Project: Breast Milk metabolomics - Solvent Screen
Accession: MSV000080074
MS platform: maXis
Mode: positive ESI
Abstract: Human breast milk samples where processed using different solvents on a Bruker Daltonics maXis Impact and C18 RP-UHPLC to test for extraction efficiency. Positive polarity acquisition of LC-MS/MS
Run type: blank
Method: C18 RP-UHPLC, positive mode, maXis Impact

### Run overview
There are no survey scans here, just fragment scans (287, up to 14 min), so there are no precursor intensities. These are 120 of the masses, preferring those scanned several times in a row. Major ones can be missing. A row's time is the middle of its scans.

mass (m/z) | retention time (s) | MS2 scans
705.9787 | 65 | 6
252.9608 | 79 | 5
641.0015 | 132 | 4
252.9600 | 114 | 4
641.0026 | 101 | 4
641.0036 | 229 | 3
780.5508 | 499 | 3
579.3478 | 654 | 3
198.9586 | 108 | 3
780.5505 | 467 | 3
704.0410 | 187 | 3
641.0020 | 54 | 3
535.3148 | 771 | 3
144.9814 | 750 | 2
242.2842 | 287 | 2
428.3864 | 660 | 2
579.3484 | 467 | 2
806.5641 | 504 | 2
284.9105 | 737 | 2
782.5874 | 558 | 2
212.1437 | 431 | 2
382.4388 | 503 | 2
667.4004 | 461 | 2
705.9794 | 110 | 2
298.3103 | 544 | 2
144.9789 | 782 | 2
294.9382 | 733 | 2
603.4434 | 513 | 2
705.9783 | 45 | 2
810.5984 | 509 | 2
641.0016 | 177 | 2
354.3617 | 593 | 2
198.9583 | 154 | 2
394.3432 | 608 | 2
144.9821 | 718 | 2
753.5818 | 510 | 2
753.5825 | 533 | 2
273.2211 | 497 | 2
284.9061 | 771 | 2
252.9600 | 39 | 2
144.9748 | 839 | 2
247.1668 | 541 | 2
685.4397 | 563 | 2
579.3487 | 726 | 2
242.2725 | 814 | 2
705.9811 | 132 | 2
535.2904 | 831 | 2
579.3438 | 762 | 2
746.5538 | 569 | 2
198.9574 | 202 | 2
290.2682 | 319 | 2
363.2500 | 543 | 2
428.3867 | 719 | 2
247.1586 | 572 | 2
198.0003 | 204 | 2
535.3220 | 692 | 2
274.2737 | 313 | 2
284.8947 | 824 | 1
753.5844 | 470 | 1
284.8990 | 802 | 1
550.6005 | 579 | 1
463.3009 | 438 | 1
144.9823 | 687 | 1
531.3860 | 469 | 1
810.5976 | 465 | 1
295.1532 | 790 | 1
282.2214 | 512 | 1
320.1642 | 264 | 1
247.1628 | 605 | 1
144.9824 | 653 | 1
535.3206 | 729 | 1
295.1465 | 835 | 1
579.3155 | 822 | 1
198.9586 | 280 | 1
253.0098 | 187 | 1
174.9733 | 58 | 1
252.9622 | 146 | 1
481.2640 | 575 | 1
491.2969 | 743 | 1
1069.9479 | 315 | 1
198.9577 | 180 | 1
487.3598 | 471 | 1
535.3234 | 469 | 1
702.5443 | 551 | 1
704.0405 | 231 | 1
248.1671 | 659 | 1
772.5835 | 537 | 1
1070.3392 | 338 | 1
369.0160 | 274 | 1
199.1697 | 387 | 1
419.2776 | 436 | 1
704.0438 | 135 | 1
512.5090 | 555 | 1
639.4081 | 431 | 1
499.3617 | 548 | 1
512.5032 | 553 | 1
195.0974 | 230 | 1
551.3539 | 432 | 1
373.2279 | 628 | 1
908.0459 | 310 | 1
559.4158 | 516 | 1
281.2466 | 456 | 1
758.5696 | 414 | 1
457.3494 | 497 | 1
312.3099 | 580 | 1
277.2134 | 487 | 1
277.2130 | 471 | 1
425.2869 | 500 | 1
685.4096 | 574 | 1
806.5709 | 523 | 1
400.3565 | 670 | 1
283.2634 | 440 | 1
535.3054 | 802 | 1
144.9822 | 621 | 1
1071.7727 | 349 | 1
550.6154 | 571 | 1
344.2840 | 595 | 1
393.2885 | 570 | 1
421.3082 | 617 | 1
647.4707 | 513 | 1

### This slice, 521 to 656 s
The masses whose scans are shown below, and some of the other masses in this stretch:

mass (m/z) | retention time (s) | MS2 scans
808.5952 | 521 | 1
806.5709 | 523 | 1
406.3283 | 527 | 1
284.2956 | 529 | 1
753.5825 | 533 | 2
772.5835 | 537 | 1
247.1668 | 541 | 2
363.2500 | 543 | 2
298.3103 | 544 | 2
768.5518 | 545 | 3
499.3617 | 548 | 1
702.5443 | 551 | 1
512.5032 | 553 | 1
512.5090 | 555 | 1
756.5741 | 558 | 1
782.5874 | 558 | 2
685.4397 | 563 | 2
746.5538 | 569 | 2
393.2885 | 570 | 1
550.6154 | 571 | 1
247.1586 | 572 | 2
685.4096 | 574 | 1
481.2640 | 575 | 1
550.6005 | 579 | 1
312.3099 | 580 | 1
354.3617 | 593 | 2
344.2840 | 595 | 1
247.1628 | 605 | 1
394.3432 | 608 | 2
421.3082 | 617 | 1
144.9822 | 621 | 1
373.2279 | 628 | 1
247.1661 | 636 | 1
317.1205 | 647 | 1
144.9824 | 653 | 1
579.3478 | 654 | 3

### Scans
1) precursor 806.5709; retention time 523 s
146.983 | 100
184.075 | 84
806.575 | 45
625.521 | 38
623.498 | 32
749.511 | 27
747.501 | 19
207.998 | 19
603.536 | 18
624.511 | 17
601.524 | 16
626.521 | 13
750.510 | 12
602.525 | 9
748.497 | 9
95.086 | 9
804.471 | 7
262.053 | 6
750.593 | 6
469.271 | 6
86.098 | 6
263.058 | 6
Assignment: C46H81NO8P+; most likely C46H80NO8P as [M+H]+. No structure assigned. Estimated probability 0.87.
Peak assignments: 806.575 C46H81NO8P+ precursor; 750.510 C42H73NO8P+; 749.511 C43H74O8P+; 748.497 C42H71NO8P+; 747.501 C43H72O8P+; 603.536 C39H71O4+; 601.524 C39H69O4+; 469.271 C25H42O6P+; 207.998 C5H7NO6P+; 146.983 C4H4O4P+; 95.086 C7H11+; 86.098 C5H12N+

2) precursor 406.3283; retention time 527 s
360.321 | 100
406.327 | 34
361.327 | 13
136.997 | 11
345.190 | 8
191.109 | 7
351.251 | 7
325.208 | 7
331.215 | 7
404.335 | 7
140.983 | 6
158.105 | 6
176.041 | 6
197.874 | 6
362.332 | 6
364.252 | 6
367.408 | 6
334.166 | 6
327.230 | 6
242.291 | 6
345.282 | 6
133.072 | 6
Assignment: Best ion formula, uncertain: C25H44NO3+. This scan alone may not settle the call.

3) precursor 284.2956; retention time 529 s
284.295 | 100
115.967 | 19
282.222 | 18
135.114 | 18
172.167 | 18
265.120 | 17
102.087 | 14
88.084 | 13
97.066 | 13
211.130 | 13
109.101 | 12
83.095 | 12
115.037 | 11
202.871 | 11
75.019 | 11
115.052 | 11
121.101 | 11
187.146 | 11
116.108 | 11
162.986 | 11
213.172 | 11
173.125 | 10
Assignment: Best ion formula, uncertain: C18H38NO+. This scan alone may not settle the call. Some main peaks are unassigned, so the spectrum may be mixed.

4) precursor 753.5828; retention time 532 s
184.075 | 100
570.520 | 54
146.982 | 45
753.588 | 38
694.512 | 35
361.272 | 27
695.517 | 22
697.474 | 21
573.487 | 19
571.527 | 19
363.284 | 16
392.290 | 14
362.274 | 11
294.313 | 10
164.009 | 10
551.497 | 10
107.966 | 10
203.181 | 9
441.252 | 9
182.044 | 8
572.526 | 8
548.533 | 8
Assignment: Losses from the precursor: C3H9N to 694.512.

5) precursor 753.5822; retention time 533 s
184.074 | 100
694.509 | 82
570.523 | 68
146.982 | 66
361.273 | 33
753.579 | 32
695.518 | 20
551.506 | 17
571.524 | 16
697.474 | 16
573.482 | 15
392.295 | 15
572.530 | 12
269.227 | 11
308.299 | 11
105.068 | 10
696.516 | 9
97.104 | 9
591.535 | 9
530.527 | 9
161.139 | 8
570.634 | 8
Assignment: Losses from the precursor: C3H9N to 694.509.

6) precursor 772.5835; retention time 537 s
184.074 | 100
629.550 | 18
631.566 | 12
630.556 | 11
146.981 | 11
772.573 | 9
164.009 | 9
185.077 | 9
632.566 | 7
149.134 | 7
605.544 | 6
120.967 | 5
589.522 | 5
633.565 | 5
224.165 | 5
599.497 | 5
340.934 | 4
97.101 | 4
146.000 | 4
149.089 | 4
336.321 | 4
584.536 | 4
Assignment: Ion formula C43H83NO8P+; adduct and structure open. Estimated probability 0.94.
Peak assignments: 631.566 C41H75O4+; 630.556 C37H77NO4P+; 629.550 C41H73O4+; 589.522 C38H69O4+; 224.165 C13H22NO2+; 97.101 C7H13+

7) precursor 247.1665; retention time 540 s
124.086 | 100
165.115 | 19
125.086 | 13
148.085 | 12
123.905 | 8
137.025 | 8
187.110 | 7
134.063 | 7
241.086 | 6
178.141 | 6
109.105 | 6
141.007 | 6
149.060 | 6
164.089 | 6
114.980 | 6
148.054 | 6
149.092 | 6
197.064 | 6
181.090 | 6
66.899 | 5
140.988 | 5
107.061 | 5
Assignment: Best ion formula, uncertain: C12H19N6+. Estimated probability 0.86.
Peak assignments: 148.085 C8H10N3+; 124.086 C6H10N3+; 107.061 C6H7N2+

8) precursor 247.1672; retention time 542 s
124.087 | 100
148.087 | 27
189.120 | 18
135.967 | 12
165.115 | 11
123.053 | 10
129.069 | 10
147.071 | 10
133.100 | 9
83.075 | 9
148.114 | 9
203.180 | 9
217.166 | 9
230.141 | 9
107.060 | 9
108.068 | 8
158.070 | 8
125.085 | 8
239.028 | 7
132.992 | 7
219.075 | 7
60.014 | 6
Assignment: Best ion formula, uncertain: C12H19N6+. This scan alone may not settle the call. Estimated probability 0.84.
Peak assignments: 230.141 C12H16N5+; 165.115 C8H13N4+; 158.070 C9H8N3+; 148.087 C8H10N3+; 124.087 C6H10N3+; 107.060 C6H7N2+

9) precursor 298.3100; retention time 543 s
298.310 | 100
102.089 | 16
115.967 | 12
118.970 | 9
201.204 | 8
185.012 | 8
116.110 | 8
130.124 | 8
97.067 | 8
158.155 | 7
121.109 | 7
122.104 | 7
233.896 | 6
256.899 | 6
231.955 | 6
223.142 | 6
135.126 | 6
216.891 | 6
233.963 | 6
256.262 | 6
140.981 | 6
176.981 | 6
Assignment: Best ion formula, uncertain: C19H40NO+.

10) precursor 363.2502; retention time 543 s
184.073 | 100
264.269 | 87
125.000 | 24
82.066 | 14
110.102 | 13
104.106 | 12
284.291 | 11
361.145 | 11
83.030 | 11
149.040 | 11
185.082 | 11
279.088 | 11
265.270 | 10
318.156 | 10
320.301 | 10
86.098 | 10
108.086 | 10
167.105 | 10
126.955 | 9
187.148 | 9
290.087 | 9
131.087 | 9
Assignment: Not annotated.

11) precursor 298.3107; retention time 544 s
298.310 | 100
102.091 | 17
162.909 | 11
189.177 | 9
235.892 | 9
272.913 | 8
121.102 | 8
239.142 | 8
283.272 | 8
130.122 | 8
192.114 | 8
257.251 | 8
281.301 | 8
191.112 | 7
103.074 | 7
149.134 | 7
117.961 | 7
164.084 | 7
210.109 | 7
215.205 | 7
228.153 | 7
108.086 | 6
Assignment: Best ion formula, uncertain: C19H40NO+.

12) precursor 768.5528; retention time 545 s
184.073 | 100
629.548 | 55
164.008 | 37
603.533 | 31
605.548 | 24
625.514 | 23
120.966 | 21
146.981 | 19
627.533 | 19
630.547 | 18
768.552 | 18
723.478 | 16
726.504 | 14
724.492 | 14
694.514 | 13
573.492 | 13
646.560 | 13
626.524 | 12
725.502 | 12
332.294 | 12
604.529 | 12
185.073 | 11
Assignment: Best ion formula, uncertain: C43H79NO8P+. Estimated probability 0.58.
Peak assignments: 768.552 C43H79NO8P+ precursor; 726.504 C40H73NO8P+; 724.492 C40H71NO8P+; 694.514 C40H73NO6P+; 630.547 C40H72NO4+; 629.548 C41H73O4+; 627.533 C41H71O4+; 626.524 C37H73NO4P+; 605.548 C39H73O4+; 604.529 C38H70NO4+; 603.533 C39H71O4+; 573.492 C37H65O4+; 332.294 C22H38NO+; 184.073 C5H15NO4P+

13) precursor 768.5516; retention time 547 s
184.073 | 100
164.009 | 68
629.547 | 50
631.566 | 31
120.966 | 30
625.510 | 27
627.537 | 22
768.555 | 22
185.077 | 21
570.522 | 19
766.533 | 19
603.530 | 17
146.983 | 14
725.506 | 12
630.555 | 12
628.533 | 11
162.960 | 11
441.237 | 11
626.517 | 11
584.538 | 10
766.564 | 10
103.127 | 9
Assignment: Best ion formula, uncertain: C43H79NO8P+. Estimated probability 0.58.
Peak assignments: 768.555 C43H79NO8P+ precursor; 725.506 C41H74O8P+; 631.566 C41H75O4+; 628.533 C40H70NO4+; 627.537 C41H71O4+; 584.538 C39H70NO2+; 570.522 C38H68NO2+; 441.237 C23H38O6P+; 184.073 C5H15NO4P+; 164.009 C4H7NO4P+; 146.983 C4H4O4P+

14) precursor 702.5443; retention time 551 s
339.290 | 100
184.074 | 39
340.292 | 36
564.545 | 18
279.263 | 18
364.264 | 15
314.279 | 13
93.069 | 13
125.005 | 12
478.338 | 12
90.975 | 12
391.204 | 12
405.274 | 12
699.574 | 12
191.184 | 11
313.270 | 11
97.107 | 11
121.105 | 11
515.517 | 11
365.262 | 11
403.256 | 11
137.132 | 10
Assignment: Ion formula C39H77NO7P+; adduct and structure open. Estimated probability 0.92.
Peak assignments: 515.517 C36H67O+; 405.274 C21H42O5P+; 339.290 C21H39O3+; 137.132 C10H17+; 93.069 C7H9+

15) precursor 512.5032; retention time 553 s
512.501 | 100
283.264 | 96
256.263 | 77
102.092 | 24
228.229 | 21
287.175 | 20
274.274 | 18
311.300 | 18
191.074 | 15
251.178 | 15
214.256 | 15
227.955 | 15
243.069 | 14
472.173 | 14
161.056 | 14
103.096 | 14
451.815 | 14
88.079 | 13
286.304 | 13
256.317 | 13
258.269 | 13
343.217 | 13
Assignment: Best ion formula, uncertain: C32H66NO3+.

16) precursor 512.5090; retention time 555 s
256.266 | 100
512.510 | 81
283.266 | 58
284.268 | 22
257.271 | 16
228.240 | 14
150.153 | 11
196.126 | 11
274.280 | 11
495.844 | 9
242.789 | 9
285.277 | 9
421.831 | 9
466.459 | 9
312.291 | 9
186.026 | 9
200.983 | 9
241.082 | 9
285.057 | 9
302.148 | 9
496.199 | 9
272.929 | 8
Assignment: Unassigned.

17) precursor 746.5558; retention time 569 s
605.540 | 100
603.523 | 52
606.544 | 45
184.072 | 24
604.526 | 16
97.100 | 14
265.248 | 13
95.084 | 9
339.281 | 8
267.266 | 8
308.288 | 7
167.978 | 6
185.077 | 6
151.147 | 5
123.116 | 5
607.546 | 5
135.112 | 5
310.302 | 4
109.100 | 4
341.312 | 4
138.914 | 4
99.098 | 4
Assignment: Losses from the precursor: C2H8NO4P to 605.540.

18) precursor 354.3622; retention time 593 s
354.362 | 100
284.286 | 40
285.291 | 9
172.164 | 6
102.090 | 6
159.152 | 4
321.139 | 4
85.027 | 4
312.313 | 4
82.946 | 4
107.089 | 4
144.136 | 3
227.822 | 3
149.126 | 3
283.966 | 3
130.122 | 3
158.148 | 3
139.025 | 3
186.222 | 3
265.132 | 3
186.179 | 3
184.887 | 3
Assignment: Unknown.

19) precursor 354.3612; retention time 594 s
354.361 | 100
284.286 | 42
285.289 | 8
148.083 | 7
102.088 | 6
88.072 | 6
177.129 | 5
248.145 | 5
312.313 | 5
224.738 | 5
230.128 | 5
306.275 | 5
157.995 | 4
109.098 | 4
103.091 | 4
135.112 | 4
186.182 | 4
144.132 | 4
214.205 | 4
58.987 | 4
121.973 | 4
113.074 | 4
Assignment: Losses from the precursor: C3H6 to 312.313.

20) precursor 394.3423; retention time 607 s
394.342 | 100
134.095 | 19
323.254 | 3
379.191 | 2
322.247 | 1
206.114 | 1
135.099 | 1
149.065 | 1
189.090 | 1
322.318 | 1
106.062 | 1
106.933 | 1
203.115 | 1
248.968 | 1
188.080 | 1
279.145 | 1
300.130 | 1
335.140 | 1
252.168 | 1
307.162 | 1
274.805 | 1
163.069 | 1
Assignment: Tentatively DODPA, CC(C)(C)CC(C)(C)c1ccc(Nc2ccc(C(C)(C)CC(C)(C)C)cc2)cc1 (C28H43N, [M+H]+). This scan alone may not settle the call. Estimated probability 0.66.
Ranked candidates for C28H43N [M+H]+: 0.66 DODPA, CC(C)(C)CC(C)(C)c1ccc(Nc2ccc(C(C)(C)CC(C)(C)C)cc2)cc1; 0.11 CCCCCC(C)(C)c1ccc(Nc2ccc(C(C)(C)CCCCC)cc2)cc1; 0.04 CCC(C)(C)C(C)(C)c1ccc(Nc2ccc(C(C)(C)C(C)(C)CC)cc2)cc1; 0.19 not listed
Peak assignments: 394.342 C28H44N+ precursor; 134.095 C9H12N+

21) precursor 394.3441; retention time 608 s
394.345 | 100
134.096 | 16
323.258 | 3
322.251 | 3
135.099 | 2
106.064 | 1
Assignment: [M+H]+ of C28H43N, probably DODPA, CC(C)(C)CC(C)(C)c1ccc(Nc2ccc(C(C)(C)CC(C)(C)C)cc2)cc1. Estimated probability 0.71.
Ranked candidates for C28H43N [M+H]+: 0.71 DODPA, CC(C)(C)CC(C)(C)c1ccc(Nc2ccc(C(C)(C)CC(C)(C)C)cc2)cc1; 0.12 CCCCCC(C)(C)c1ccc(Nc2ccc(C(C)(C)CCCCC)cc2)cc1; 0.04 CCC(C)(C)C(C)(C)c1ccc(Nc2ccc(C(C)(C)C(C)(C)CC)cc2)cc1; 0.13 not listed
Peak assignments: 394.345 C28H44N+ precursor; 322.251 C23H32N+ (*C(C)(C)c1ccc(Nc2ccc(C(C)(C)CC(C)(C)C)cc2)cc1); 134.096 C9H12N+

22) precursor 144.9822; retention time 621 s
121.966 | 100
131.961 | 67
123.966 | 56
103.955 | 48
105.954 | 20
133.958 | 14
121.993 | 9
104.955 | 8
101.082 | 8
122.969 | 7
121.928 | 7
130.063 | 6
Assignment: Reads as inorganic or metal-containing ion. Estimated probability 0.80.

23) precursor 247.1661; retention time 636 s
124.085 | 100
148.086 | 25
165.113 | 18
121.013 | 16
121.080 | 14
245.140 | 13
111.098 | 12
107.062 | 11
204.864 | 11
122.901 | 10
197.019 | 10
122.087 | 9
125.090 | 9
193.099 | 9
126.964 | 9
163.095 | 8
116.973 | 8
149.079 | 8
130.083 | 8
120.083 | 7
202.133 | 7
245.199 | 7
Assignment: Best ion formula, uncertain: C12H19N6+. Estimated probability 0.68.
Peak assignments: 165.113 C8H13N4+; 148.086 C8H10N3+; 124.085 C6H10N3+; 107.062 C6H7N2+

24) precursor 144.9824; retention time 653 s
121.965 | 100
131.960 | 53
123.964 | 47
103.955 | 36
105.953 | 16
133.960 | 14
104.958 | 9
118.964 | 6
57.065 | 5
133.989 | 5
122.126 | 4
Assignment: Reads as inorganic or metal-containing ion. Estimated probability 0.80.

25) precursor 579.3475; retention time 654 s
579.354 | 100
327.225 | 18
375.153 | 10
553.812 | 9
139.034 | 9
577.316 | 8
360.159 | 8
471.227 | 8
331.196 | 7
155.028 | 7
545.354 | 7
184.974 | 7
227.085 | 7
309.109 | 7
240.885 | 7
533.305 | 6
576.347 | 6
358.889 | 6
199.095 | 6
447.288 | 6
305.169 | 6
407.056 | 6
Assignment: Losses from the precursor: C2H6O to 533.305.

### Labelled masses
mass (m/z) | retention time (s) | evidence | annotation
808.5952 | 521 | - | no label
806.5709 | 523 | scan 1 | probably C46H80NO8P [M+H]+
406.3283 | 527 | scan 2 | tentatively C25H44NO3+
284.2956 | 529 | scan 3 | tentatively C18H38NO+ (the spectrum may be mixed)
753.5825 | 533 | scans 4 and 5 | no label
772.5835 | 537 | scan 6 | C43H83NO8P+
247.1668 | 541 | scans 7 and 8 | tentatively C12H19N6+
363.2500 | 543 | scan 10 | no label
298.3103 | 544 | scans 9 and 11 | tentatively C19H40NO+
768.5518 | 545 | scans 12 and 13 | tentatively C43H79NO8P+
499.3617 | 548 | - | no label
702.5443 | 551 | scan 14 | C39H77NO7P+
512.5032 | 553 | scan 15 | tentatively C32H66NO3+
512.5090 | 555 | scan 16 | no label
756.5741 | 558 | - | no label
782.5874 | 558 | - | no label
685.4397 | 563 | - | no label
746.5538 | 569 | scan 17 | no label
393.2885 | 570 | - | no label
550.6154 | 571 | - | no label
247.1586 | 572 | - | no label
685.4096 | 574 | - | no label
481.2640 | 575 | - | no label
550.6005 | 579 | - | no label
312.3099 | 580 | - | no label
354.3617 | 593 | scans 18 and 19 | no label
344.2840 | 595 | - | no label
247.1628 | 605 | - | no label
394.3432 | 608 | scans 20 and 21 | likely DODPA, C28H43N [M+H]+, usually a lab contaminant
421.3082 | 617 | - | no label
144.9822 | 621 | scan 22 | probably an inorganic or metal-containing ion
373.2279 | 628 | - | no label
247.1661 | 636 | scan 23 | tentatively C12H19N6+
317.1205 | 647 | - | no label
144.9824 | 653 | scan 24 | probably an inorganic or metal-containing ion
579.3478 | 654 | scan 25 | no label